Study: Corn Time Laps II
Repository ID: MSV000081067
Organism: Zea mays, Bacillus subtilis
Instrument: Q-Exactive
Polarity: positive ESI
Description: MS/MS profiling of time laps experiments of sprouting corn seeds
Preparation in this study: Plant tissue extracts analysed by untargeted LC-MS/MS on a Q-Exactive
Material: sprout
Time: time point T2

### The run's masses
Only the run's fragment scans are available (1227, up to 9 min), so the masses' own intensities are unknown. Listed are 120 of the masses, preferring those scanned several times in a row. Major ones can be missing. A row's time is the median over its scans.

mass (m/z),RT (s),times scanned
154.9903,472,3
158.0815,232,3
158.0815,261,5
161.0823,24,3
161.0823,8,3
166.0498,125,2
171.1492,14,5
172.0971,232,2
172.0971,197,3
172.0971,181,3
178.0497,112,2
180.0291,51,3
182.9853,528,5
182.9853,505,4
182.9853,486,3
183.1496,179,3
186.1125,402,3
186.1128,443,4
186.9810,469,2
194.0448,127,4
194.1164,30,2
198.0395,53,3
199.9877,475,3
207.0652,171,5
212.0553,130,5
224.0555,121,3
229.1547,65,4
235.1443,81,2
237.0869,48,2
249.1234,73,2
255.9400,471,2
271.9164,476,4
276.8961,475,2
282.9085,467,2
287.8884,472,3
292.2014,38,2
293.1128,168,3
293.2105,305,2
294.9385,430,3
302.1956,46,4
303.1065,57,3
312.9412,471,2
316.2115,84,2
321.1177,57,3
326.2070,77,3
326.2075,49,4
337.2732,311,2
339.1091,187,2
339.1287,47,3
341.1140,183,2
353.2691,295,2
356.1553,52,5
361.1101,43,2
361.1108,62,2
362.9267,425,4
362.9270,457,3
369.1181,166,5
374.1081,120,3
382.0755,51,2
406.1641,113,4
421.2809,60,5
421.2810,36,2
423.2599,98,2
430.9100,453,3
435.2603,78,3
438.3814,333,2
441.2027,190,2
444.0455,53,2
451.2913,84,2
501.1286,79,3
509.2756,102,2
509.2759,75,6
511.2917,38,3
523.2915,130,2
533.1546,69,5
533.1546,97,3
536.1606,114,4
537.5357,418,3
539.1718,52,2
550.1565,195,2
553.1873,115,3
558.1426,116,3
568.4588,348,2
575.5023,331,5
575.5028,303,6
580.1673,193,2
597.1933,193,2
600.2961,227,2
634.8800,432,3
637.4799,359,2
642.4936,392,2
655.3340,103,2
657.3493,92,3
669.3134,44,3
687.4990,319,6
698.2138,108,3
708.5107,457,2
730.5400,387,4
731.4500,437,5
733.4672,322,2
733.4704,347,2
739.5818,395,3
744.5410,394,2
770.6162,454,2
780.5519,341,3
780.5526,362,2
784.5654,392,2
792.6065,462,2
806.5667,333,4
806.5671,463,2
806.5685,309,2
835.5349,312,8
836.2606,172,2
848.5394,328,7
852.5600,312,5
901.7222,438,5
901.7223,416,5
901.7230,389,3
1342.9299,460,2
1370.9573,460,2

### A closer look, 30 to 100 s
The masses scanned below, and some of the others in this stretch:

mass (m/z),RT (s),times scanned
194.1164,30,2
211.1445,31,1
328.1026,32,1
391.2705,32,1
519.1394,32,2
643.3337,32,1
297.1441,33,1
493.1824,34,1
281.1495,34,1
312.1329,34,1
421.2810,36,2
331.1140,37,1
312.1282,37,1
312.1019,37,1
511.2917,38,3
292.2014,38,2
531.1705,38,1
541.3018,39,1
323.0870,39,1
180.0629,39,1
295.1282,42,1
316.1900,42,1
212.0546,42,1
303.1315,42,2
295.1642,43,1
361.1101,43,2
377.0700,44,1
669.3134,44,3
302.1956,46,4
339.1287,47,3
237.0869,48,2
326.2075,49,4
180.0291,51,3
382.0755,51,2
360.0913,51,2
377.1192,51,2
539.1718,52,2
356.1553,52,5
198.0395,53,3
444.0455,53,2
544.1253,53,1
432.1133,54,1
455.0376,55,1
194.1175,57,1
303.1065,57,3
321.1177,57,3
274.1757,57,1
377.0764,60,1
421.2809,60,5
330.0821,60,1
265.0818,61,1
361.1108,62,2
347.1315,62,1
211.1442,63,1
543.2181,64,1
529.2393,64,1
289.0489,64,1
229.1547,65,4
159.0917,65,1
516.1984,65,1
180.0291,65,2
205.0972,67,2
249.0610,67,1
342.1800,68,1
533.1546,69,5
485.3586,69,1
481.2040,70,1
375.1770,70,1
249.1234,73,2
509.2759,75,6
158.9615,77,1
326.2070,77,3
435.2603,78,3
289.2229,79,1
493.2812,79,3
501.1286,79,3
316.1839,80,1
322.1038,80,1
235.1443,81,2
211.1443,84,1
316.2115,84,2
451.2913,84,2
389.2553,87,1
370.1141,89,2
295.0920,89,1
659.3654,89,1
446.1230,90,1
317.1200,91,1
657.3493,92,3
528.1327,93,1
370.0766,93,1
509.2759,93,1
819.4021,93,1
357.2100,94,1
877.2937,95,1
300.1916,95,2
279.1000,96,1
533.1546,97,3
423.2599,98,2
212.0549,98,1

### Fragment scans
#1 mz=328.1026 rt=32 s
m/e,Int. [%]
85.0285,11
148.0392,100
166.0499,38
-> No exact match. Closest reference: 3-[4-[(2S,3R,4S,5S,6R)-3,4,5-trihydroxy-6-(hydroxymethyl)oxan-2-yl]oxyphenyl]prop-2-enoic acid, O=C(O)C=Cc1ccc(OC2OC(CO)C(O)C(O)C2O)cc1 ([M+H]+ 327.1074), shifted by +0.9952 (+N -CH). So [M+H]+ of C14H17NO8. The formula is firmer than the structure.
Peaks:
- 85.0285: C4H5O2+
- 148.0392: C8H6NO2+
- 166.0499: C8H8NO3+

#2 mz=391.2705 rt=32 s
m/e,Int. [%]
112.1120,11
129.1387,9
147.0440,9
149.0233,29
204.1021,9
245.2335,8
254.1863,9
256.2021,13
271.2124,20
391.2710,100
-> Ion C21H35N4O3+, likely [M+H]+ of C21H34N4O3; structure open. Confidence 0.72.
Peaks:
- 112.1120: C7H14N+
- 129.1387: C7H17N2+
- 147.0440: C9H7O2+
- 149.0233: C8H5O3+
- 204.1021: C12H14NO2+
- 245.2335: C12H29N4O+
- 254.1863: C13H24N3O2+
- 256.2021: C13H26N3O2+
- 271.2124: C13H27N4O2+
- 391.2710: C21H35N4O3+ (precursor)

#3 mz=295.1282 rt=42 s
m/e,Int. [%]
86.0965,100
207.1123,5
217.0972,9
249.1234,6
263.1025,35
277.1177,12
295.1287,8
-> Best ion formula, uncertain: C14H19N2O5+. Confidence 0.51.
Peaks:
- 86.0965: C5H12N+
- 207.1123: C11H15N2O2+ loss of C3H4O3
- 217.0972: C12H13N2O2+ loss of C2H6O3
- 249.1234: C13H17N2O3+ loss of CH2O2
- 263.1025: C13H15N2O4+ loss of CH4O
- 277.1177: C14H17N2O4+ loss of H2O
- 295.1287: C14H19N2O5+ (precursor)

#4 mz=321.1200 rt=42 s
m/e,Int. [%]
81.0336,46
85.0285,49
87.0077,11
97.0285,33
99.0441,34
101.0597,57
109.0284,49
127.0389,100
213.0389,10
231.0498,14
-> Ion C13H21O9+, likely [M+H]+ of C13H20O9; structure open. Confidence 0.81.
Peaks:
- 81.0336: C5H5O+
- 85.0285: C4H5O2+
- 87.0077: C3H3O3+
- 97.0285: C5H5O2+
- 99.0441: C5H7O2+
- 101.0597: C5H9O2+
- 109.0284: C6H5O2+
- 127.0389: C6H7O3+
- 231.0498: C9H11O7+ loss of C4H10O2

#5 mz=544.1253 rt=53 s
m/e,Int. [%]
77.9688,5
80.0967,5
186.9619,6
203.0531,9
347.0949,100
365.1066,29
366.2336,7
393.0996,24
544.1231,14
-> Ion C20H27NNaO15+, likely [M+Na]+ of C20H27NO15; structure open. This ion alone may not settle the call. Confidence 0.83.
Peaks:
- 203.0531: C6H12NaO6+
- 347.0949: C12H20NaO10+
- 393.0996: C13H22NaO12+
- 544.1231: C20H27NNaO15+ (precursor)

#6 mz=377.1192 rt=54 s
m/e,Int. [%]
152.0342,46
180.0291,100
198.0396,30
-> Ion C14H21N2O10+, likely [M+NH4]+ of C14H17NO10; structure open. Confidence 0.91.
Possible structures for C14H17NO10 [M+NH4]+ (probability):
- TRIBOA-glucoside, O=C1C(OC2OC(CO)C(O)C(O)C2O)Oc2cc(O)ccc2N1O, p=0.38
- Triglochinin, N#CC(OC1OC(CO)C(O)C(O)C1O)=C(C=CC(=O)O)CC(=O)O, p=0.03
- none of these, p=0.59
Peaks:
- 152.0342: C7H6NO3+
- 180.0291: C8H6NO4+
- 198.0396: C8H8NO5+

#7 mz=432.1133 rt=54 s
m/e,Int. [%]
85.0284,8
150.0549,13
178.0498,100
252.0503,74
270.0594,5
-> Composition C17H22NO12+; not identified further. Confidence 0.92. Likely class: Organooxygen compounds.
Peaks:
- 85.0284: C4H5O2+
- 150.0549: C8H8NO2+
- 178.0498: C9H8NO3+
- 252.0503: C11H10NO6+

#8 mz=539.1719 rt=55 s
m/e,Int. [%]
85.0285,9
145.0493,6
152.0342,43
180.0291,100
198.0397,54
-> Appears at about the same time as scan 5, and together they fit one molecule, C20H27NO15, as [M+Na]+ there and [M+NH4]+ here. The ion is then C20H31N2O15+.
Peaks:
- 85.0285: C4H5O2+
- 145.0493: C6H9O4+
- 152.0342: C7H6NO3+
- 180.0291: C8H6NO4+
- 198.0397: C8H8NO5+

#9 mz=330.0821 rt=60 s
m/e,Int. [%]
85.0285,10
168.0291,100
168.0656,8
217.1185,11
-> Best ion formula, uncertain: C13H16NO9+. Confidence 0.88.
Peaks:
- 85.0285: C4H5O2+
- 168.0291: C7H6NO4+
- 168.0656: C8H10NO3+

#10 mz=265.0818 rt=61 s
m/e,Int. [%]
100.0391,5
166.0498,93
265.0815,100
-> Ion C12H13N2O5+, likely [M+H]+ of C12H12N2O5; structure open. Confidence 0.83.
Peaks:
- 100.0391: C4H6NO2+
- 166.0498: C8H8NO3+ loss of C4H5NO2
- 265.0815: C12H13N2O5+ (precursor)

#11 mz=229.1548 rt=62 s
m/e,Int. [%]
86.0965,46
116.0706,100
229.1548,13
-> Ion C11H21N2O3+, likely [M+H]+ of C11H20N2O3; structure open. Confidence 0.99. Likely class: Carboxylic acids and derivatives.
Possible structures for C11H20N2O3 [M+H]+ (probability):
- H-Ile-Pro-OH, CCC(C)C(N)C(=O)N1CCCC1C(=O)O, p=0.29
- Leucylproline, CC(C)CC(N)C(=O)N1CCCC1C(=O)O, p=0.17
- none of these, p=0.54
Peaks:
- 86.0965: C5H12N+
- 116.0706: C5H10NO2+
- 229.1548: C11H21N2O3+ (precursor)

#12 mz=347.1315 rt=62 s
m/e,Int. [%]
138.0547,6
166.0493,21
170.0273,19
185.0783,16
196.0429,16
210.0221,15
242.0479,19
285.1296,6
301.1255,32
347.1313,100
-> Composition C13H24NaO9+; not identified further. A better scan would help confirm this.

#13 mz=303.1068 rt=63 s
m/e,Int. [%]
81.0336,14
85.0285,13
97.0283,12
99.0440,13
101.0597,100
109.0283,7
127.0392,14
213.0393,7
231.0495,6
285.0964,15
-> This mass peaks at the same time as that of scan 4, and the two masses fit one molecule, C13H20O9, as [M+H]+ there and [M+H-H2O]+ here. That would make the ion C13H19O8+.
Peaks:
- 81.0336: C5H5O+
- 85.0285: C4H5O2+
- 97.0283: C5H5O2+
- 99.0440: C5H7O2+
- 101.0597: C5H9O2+
- 109.0283: C6H5O2+
- 127.0392: C6H7O3+
- 213.0393: C9H9O6+ loss of C4H10O2
- 231.0495: C9H11O7+ loss of C4H8O
- 285.0964: C13H17O7+ loss of H2O

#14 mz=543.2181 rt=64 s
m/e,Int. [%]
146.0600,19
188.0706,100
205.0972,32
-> Formula candidates: C24H35N2O12+, score 0.63. If C24H35N2O12+: peaks explained: 205.0972 C11H13N2O2+, 188.0706 C11H10NO2+, 146.0600 C9H8NO+.

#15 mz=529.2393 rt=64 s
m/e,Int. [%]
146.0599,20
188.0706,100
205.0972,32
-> Formula candidates: C24H37N2O11+, score 0.44.

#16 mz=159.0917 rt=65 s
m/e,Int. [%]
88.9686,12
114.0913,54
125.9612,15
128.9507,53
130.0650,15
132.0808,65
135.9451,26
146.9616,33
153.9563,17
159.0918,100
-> Composition C10H11N2+; not identified further. Some main peaks are unassigned, so the spectrum may be mixed.

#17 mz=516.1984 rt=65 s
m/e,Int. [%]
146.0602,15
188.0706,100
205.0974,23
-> Formula candidates: C26H34N3O4S2+, score 0.20.

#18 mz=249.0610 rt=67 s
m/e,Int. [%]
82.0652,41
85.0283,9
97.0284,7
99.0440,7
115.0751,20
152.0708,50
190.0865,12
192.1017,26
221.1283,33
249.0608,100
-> Composition C9H13O8+; not identified further. A better scan would help confirm this.

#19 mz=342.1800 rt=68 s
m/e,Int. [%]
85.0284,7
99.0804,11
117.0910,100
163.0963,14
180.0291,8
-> Small ions: 117.0910 C6H13O2+, 99.0804 C6H11O+, 85.0284 C4H5O2+.

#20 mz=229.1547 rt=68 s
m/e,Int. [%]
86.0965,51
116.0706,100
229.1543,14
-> Tentatively H-Ile-Pro-OH, CCC(C)C(N)C(=O)N1CCCC1C(=O)O or a related isomer (C11H20N2O3, [M+H]+). Confidence 0.54. Likely class: Carboxylic acids and derivatives.
Possible structures for C11H20N2O3 [M+H]+ (probability):
- H-Ile-Pro-OH, CCC(C)C(N)C(=O)N1CCCC1C(=O)O, p=0.47
- Leucylproline, CC(C)CC(N)C(=O)N1CCCC1C(=O)O, p=0.22
- none of these, p=0.31
Peaks:
- 86.0965: C5H12N+
- 116.0706: C5H10NO2+
- 229.1543: C11H21N2O3+ (precursor)

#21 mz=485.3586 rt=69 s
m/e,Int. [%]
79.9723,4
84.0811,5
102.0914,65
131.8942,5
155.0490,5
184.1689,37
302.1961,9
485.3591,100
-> Tentatively CC1(C)CC(OC(=O)CCC(=O)OC2CC(C)(C)N(CCO)C(C)(C)C2)CC(C)(C)N1CCO (C26H48N2O6, [M+H]+). Confidence 0.66.
Possible structures for C26H48N2O6 [M+H]+ (probability):
- CC1(C)CC(OC(=O)CCC(=O)OC2CC(C)(C)N(CCO)C(C)(C)C2)CC(C)(C)N1CCO, p=0.66
- CCON1C(C)(C)CC(OC(=O)CCC(=O)OC2CC(C)(C)N(OCC)C(C)(C)C2)CC1(C)C, p=0.05
- none of these, p=0.29
Peaks:
- 84.0811: C5H10N+
- 102.0914: C5H12NO+
- 155.0490: C11H7O+
- 184.1689: C11H22NO+
- 302.1961: C15H28NO5+
- 485.3591: C26H49N2O6+ (precursor)

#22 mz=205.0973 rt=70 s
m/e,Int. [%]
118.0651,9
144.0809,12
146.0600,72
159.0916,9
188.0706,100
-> [M+H]+ of Tryptophan (C11H12N2O2); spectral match. NC(Cc1c[nH]c2ccccc12)C(=O)O Alternative with the same formula: O=C(O)CNCc1c[nH]c2ccccc12. Compound class: Indoles and derivatives.
Peaks:
- 118.0651: C8H8N+ loss of C3H5NO2
- 144.0809: C10H10N+ loss of CH3NO2
- 146.0600: C9H8NO+ loss of C2H5NO
- 159.0916: C10H11N2+ loss of CH2O2
- 188.0706: C11H10NO2+ loss of NH3

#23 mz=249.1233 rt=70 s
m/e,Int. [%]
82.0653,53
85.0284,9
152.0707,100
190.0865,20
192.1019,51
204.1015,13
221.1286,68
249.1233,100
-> Ion C13H17N2O3+, likely [M+H]+ of C13H16N2O3; structure open. Confidence 0.76.
Peaks:
- 82.0653: C5H8N+
- 85.0284: C4H5O2+
- 152.0707: C8H10NO2+ loss of C5H7NO
- 190.0865: C11H12NO2+ loss of C2H5NO
- 192.1019: C11H14NO2+ loss of C2H3NO
- 204.1015: C12H14NO2+ loss of CH3NO
- 221.1286: C12H17N2O2+ loss of CO
- 249.1233: C13H17N2O3+ (precursor)

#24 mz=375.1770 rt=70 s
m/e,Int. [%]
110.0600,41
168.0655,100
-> Best ion formula, uncertain: C16H27N2O8+. A better scan would help confirm this. Confidence 0.67.
Peaks:
- 110.0600: C6H8NO+
- 168.0655: C8H10NO3+

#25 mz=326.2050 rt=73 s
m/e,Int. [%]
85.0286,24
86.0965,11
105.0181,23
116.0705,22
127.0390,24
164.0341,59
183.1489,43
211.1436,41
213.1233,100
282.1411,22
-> Small ions: 116.0705 C5H10NO2+, 105.0181 C3H5O4+, 86.0965 C5H12N+, 85.0286 C4H5O2+. Formula candidates: C14H29N3NaO4+, score 0.13.

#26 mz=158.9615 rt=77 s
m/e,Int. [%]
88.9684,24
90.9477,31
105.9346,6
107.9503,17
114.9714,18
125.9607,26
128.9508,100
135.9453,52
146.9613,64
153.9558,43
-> Likely salt cluster ion. Confidence 0.80.

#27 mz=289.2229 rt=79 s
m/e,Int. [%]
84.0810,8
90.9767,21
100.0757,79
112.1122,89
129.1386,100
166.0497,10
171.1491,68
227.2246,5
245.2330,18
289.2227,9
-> Ion C13H29N4O3+, likely [M+H]+ of C13H28N4O3; structure open. Confidence 0.93. Likely class: Carboxylic acids and derivatives.
Possible structures for C13H28N4O3 [M+H]+ (probability):
- NCCCNCCCCNCCCNC(=O)CC(=O)O (in silico), p=0.19
- none of these, p=0.81
Peaks:
- 84.0810: C5H10N+
- 100.0757: C5H10NO+
- 112.1122: C7H14N+
- 129.1386: C7H17N2+
- 171.1491: C9H19N2O+
- 245.2330: C12H29N4O+ loss of CO2
- 289.2227: C13H29N4O3+ (precursor)

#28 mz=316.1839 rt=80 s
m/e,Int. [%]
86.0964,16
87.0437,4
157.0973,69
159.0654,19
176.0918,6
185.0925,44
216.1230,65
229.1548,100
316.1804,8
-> Small ions: 86.0964 C5H12N+. Possible markers: 86.0964 (leucine or isoleucine immonium).

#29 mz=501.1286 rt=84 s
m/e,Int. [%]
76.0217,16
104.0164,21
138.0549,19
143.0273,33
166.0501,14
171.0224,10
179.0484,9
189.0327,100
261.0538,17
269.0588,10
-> Best ion formula, uncertain: C19H25N4O10S+. Confidence 0.64.
Peaks:
- 76.0217: C2H6NS+
- 104.0164: C3H6NOS+
- 138.0549: C7H8NO2+
- 143.0273: C5H7N2OS+
- 166.0501: C8H8NO3+

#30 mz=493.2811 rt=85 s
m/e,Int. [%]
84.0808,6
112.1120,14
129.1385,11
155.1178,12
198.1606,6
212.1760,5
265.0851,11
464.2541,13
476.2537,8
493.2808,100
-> Tentatively O=C1C2c3cc(ccc3OC2c2ccc(O)cc2)C2CC(O)=NCCCN1CCCCNCCCN2 or a related isomer (C28H36N4O4, [M+H]+). Confidence 0.52. Likely class: 2-arylbenzofuran flavonoids.
Possible structures for C28H36N4O4 [M+H]+ (probability):
- O=C1C2c3cc(ccc3OC2c2ccc(O)cc2)C2CC(O)=NCCCN1CCCCNCCCN2, p=0.42
- O=C1CC2NCCCNCCCCN(CCCN1)C(=O)C1c3c(cccc32)OC1c1ccc(O)cc1, p=0.13
- O=C1CC2NCCCNCCCCN(CCCN1)C(=O)C=Cc1ccc(O)c(c1)Oc1ccc2cc1, p=0.06
- none of these, p=0.39
Peaks:
- 84.0808: C5H10N+
- 112.1120: C7H14N+
- 129.1385: C7H17N2+
- 155.1178: C8H15N2O+
- 198.1606: C10H20N3O+
- 212.1760: C11H22N3O+
- 265.0851: C17H13O3+
- 464.2541: C27H34N3O4+ loss of CH3N
- 476.2537: C28H34N3O4+ loss of NH3
- 493.2808: C28H37N4O4+ (precursor)

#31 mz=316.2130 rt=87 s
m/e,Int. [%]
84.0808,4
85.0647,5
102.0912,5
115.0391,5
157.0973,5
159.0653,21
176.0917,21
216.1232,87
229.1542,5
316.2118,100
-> Tentatively COC(=O)CCC(=O)OCCN1C(C)(C)CC(O)CC1(C)C (C16H29NO5, [M+H]+). Confidence 0.66.
Possible structures for C16H29NO5 [M+H]+ (probability):
- COC(=O)CCC(=O)OCCN1C(C)(C)CC(O)CC1(C)C, p=0.66
- C=C(CC(=O)OC)OOCCN1C(C)(C)CC(O)CC1(C)C, p=0.06
- COC(=O)CCC(=O)OCCN1C(C)(C)CCC(O)C1(C)C, p=0.03
- none of these, p=0.25
Peaks:
- 84.0808: C5H10N+
- 85.0647: C5H9O+
- 102.0912: C5H12NO+
- 115.0391: C5H7O3+
- 159.0653: C7H11O4+
- 176.0917: C7H14NO4+
- 216.1232: C10H18NO4+
- 316.2118: C16H30NO5+ (precursor)

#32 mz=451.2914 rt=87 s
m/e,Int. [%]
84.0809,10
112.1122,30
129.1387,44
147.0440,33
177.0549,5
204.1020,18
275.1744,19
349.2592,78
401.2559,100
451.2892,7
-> Small ions: 129.1387 C7H17N2+, 112.1122 C7H14N+, 84.0809 C5H10N+. Formula candidates: C23H39N4O5+, score 0.36.

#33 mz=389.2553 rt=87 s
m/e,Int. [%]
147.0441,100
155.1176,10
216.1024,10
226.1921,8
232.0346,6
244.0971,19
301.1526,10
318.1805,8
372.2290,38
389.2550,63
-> Best ion formula, uncertain: C21H33N4O3+. Confidence 0.51.
Peaks:
- 147.0441: C9H7O2+
- 155.1176: C8H15N2O+
- 216.1024: C13H14NO2+
- 226.1921: C12H24N3O+
- 244.0971: C14H14NO3+
- 318.1805: C17H24N3O3+ loss of C4H9N
- 372.2290: C21H30N3O3+ loss of NH3
- 389.2550: C21H33N4O3+ (precursor)

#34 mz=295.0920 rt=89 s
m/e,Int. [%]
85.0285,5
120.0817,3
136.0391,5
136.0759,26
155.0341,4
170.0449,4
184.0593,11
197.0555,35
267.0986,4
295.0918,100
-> Composition C13H15N2O6+; not identified further. A better scan would help confirm this. Confidence 0.91.
Peaks:
- 85.0285: C4H5O2+
- 120.0817: C8H10N+
- 136.0391: C7H6NO2+
- 136.0759: C8H10NO+
- 155.0341: C7H7O4+
- 170.0449: C7H8NO4+
- 197.0555: C8H9N2O4+ loss of C5H6O2
- 267.0986: C12H15N2O5+ loss of CO
- 295.0918: C13H15N2O6+ (precursor)

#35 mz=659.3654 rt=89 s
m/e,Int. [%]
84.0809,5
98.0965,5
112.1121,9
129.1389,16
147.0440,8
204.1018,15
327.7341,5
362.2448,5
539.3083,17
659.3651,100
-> Ion C34H51N4O9+, likely [M+H]+ of C34H50N4O9; structure open. A better scan would help confirm this. Confidence 0.71.
Peaks:
- 84.0809: C5H10N+
- 98.0965: C6H12N+
- 112.1121: C7H14N+
- 129.1389: C7H17N2+
- 147.0440: C9H7O2+
- 204.1018: C12H14NO2+
- 362.2448: C20H32N3O3+
- 539.3083: C26H43N4O8+
- 659.3651: C34H51N4O9+ (precursor)

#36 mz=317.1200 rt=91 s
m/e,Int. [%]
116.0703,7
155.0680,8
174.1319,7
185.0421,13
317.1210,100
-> Ion C12H22NaO8+, likely [M+Na]+ of C12H22O8; structure open. This ion alone may not settle the call. Confidence 0.91.
Peaks:
- 155.0680: C6H12NaO3+
- 185.0421: C6H10NaO5+
- 317.1210: C12H22NaO8+ (precursor)

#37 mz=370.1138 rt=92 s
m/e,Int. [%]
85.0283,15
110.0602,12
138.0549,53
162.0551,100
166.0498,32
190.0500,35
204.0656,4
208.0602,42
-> Ion C16H20NO9+, likely [M+H]+ of C16H19NO9; structure open. Confidence 0.77.
Peaks:
- 85.0283: C4H5O2+
- 110.0602: C6H8NO+
- 138.0549: C7H8NO2+
- 162.0551: C9H8NO2+
- 166.0498: C8H8NO3+
- 190.0500: C10H8NO3+
- 204.0656: C11H10NO3+
- 208.0602: C10H10NO4+

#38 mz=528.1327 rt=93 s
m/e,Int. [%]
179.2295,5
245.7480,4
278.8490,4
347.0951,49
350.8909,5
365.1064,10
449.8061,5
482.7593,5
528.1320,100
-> Best ion formula, uncertain: C29H23ClN3O5+. Confidence 0.63.
Possible structures for C29H22ClN3O5 [M+H]+ (probability):
- COc1cc(C(Cc2ccccc2)C(=O)Nc2ccc(C(=O)O)cc2)[n+]([O-])cc1-c1cc(Cl)ccc1C#N, p=0.46
- COc1cc[n+]([O-])cc1-c1cc(Cl)cc(C(Cc2ccccc2)C(=O)Nc2ccc(C(=O)O)cc2)c1C#N, p=0.04
- none of these, p=0.50
Peaks:
- 347.0951: C21H16ClN2O+
- 528.1320: C29H23ClN3O5+ (precursor)

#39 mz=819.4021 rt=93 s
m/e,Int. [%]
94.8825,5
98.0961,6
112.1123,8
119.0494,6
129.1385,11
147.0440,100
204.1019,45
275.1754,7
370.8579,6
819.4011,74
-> Small ions: 129.1385 C7H17N2+, 112.1123 C7H14N+, 98.0961 C6H12N+.

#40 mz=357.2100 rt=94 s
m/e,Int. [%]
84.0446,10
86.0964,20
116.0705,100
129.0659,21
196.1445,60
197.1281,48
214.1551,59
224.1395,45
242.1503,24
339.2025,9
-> Small ions: 129.0659 C5H9N2O2+, 116.0705 C5H10NO2+, 86.0964 C5H12N+, 84.0446 C4H6NO+. Possible markers: 86.0964 (leucine or isoleucine immonium).

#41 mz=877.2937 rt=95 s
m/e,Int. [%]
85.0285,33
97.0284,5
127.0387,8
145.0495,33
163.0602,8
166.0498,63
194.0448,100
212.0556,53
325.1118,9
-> Best ion formula, uncertain: C33H53N2O25+. Confidence 0.79. Likely class: Benzoxazines.
Peaks:
- 85.0285: C4H5O2+
- 97.0284: C5H5O2+
- 127.0387: C6H7O3+
- 145.0495: C6H9O4+
- 163.0602: C6H11O5+
- 166.0498: C8H8NO3+
- 194.0448: C9H8NO4+
- 212.0556: C9H10NO5+
- 325.1118: C12H21O10+

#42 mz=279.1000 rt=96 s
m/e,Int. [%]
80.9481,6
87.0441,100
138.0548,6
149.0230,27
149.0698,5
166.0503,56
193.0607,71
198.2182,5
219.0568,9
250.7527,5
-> Small ions: 87.0441 C4H7O2+. Formula candidates: C10H19N2O5S+, score 0.15.

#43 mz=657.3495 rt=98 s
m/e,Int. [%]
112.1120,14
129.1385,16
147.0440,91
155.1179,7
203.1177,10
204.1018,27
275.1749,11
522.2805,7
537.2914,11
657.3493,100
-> Best ion formula, uncertain: C34H49N4O9+. Confidence 0.74.
Possible structures for C34H48N4O9 [M+H]+ (probability):
- O=C1CC(c2ccc(O)cc2)NCCCNCCCCN(C(=O)C=Cc2ccc(OC3OC(CO)C(O)C(O)C3O)cc2)CCCN1 (in silico), p=0.11
- O=C1CC(c2ccc(OC3OC(CO)C(O)C(O)C3O)cc2)NCCCNCCCCN(C(=O)C=Cc2ccc(O)cc2)CCCN1 (in silico), p=0.03
- none of these, p=0.86
Peaks:
- 112.1120: C7H14N+
- 129.1385: C7H17N2+
- 147.0440: C9H7O2+
- 155.1179: C8H15N2O+
- 203.1177: C12H15N2O+
- 204.1018: C12H14NO2+
- 275.1749: C16H23N2O2+
- 522.2805: C26H40N3O8+
- 537.2914: C26H41N4O8+
- 657.3493: C34H49N4O9+ (precursor)

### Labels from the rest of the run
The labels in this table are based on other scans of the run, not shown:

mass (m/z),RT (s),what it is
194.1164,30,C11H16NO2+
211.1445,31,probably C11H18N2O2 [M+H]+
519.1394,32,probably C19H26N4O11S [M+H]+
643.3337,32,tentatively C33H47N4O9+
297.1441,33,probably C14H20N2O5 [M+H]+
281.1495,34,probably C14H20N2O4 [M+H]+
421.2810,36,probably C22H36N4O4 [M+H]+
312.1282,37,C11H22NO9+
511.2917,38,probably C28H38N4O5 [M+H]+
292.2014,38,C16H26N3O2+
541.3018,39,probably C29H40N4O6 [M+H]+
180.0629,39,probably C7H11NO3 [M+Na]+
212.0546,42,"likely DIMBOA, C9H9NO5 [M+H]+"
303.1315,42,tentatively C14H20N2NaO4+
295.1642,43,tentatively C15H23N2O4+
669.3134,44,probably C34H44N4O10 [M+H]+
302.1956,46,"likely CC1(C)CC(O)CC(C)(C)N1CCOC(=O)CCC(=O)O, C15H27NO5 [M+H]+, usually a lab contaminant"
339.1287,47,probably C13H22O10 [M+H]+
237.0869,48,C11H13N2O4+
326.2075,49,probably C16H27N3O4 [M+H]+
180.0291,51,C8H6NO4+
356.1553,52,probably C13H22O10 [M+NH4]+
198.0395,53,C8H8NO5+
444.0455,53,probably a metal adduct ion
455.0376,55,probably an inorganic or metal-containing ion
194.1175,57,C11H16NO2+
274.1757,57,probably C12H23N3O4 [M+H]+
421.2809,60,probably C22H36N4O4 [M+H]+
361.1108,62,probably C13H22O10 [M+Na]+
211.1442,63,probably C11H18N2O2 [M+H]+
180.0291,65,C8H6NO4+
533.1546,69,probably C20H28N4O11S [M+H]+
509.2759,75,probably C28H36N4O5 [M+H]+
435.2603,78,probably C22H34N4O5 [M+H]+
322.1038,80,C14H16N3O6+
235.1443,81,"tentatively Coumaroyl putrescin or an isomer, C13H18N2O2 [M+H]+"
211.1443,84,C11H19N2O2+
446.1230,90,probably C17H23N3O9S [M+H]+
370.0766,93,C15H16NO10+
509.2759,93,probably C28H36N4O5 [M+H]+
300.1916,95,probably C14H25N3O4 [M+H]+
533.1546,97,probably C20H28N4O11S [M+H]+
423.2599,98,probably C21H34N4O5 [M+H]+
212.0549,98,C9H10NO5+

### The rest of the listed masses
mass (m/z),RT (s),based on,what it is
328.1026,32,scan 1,probably C14H17NO8 [M+H]+
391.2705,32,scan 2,probably C21H34N4O3 [M+H]+
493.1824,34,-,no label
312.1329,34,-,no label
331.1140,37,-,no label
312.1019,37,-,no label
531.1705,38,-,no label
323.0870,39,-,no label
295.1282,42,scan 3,tentatively C14H19N2O5+
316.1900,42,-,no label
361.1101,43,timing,probably [M+Na]+ of the molecule that gives 339.1287 (C13H22O10)
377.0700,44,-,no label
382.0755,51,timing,probably [M+Na]+ of the molecule that gives 377.1192 (C14H17NO10)
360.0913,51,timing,probably [M+H]+ of the molecule that gives 377.1192 (C14H17NO10)
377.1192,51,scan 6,probably C14H17NO10 [M+NH4]+
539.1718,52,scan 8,probably C20H27NO15 [M+NH4]+
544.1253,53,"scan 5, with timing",probably [M+Na]+ of the molecule that gives 539.1718 (C20H27NO15)
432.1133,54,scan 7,C17H22NO12+
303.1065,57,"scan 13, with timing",probably [M+H-H2O]+ of the molecule that gives 321.1177 (C13H20O9)
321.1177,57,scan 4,probably C13H20O9 [M+H]+
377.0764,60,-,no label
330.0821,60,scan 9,tentatively C13H16NO9+
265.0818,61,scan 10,probably C12H12N2O5 [M+H]+
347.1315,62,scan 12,probably C13H24NaO9+
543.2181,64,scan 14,no label
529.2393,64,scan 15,no label
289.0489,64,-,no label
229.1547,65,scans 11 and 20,"tentatively H-Ile-Pro-OH or an isomer, C11H20N2O3 [M+H]+"
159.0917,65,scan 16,probably C10H11N2+ (the spectrum may be mixed)
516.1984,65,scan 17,no label
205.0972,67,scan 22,"putatively Tryptophan or an isomer, C11H12N2O2 [M+H]+"
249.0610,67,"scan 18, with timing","probably C9H13O8+, though it may just be [M+2Na-H]+ of the molecule that gives 205.0972 (putatively Tryptophan or an isomer)"
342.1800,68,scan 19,no label
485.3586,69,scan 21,"tentatively CC1(C)CC(OC(=O)CCC(=O)OC2CC(C)(C)N(CCO)C(C)(C)C2)CC(C)(C)N1CCO, C26H48N2O6 [M+H]+, usually a lab contaminant"
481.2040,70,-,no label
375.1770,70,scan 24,tentatively C16H27N2O8+
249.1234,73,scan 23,probably C13H16N2O3 [M+H]+
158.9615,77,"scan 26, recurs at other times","probably a salt cluster ion (perhaps background, or a peak's tail)"
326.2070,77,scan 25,no label
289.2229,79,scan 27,probably C13H28N4O3 [M+H]+
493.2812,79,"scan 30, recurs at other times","tentatively O=C1C2c3cc(ccc3OC2c2ccc(O)cc2)C2CC(O)=NCCCN1CCCCNCCCN2 or an isomer, C28H36N4O4 [M+H]+ (perhaps background, or a peak's tail)"
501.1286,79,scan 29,tentatively C19H25N4O10S+
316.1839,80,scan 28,no label
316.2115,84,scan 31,"tentatively COC(=O)CCC(=O)OCCN1C(C)(C)CC(O)CC1(C)C, C16H29NO5 [M+H]+, usually a lab contaminant"
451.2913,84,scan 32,no label
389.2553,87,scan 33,tentatively C21H33N4O3+
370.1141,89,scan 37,probably C16H19NO9 [M+H]+
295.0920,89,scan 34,probably C13H15N2O6+
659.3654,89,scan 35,probably C34H50N4O9 [M+H]+
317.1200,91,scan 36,probably C12H22O8 [M+Na]+
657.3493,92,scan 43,tentatively C34H49N4O9+
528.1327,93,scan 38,tentatively C29H23ClN3O5+
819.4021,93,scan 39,no label
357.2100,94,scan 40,no label
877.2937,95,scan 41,tentatively C33H53N2O25+
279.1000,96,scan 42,no label

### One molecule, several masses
- At 47 s, 2 masses probably come from one molecule, C13H22O10: 339.1287 [M+H]+ and 361.1101 [M+Na]+.
- At 51 s, 3 masses probably come from one molecule, C14H17NO10: 377.1192 [M+NH4]+, 360.0913 [M+H]+ and 382.0755 [M+Na]+.
- At 52 s, 2 masses probably come from one molecule, C20H27NO15: 539.1718 [M+NH4]+ and 544.1253 [M+Na]+.
- At 57 s, 2 masses probably come from one molecule, C13H20O9: 321.1177 [M+H]+ and 303.1065 [M+H-H2O]+.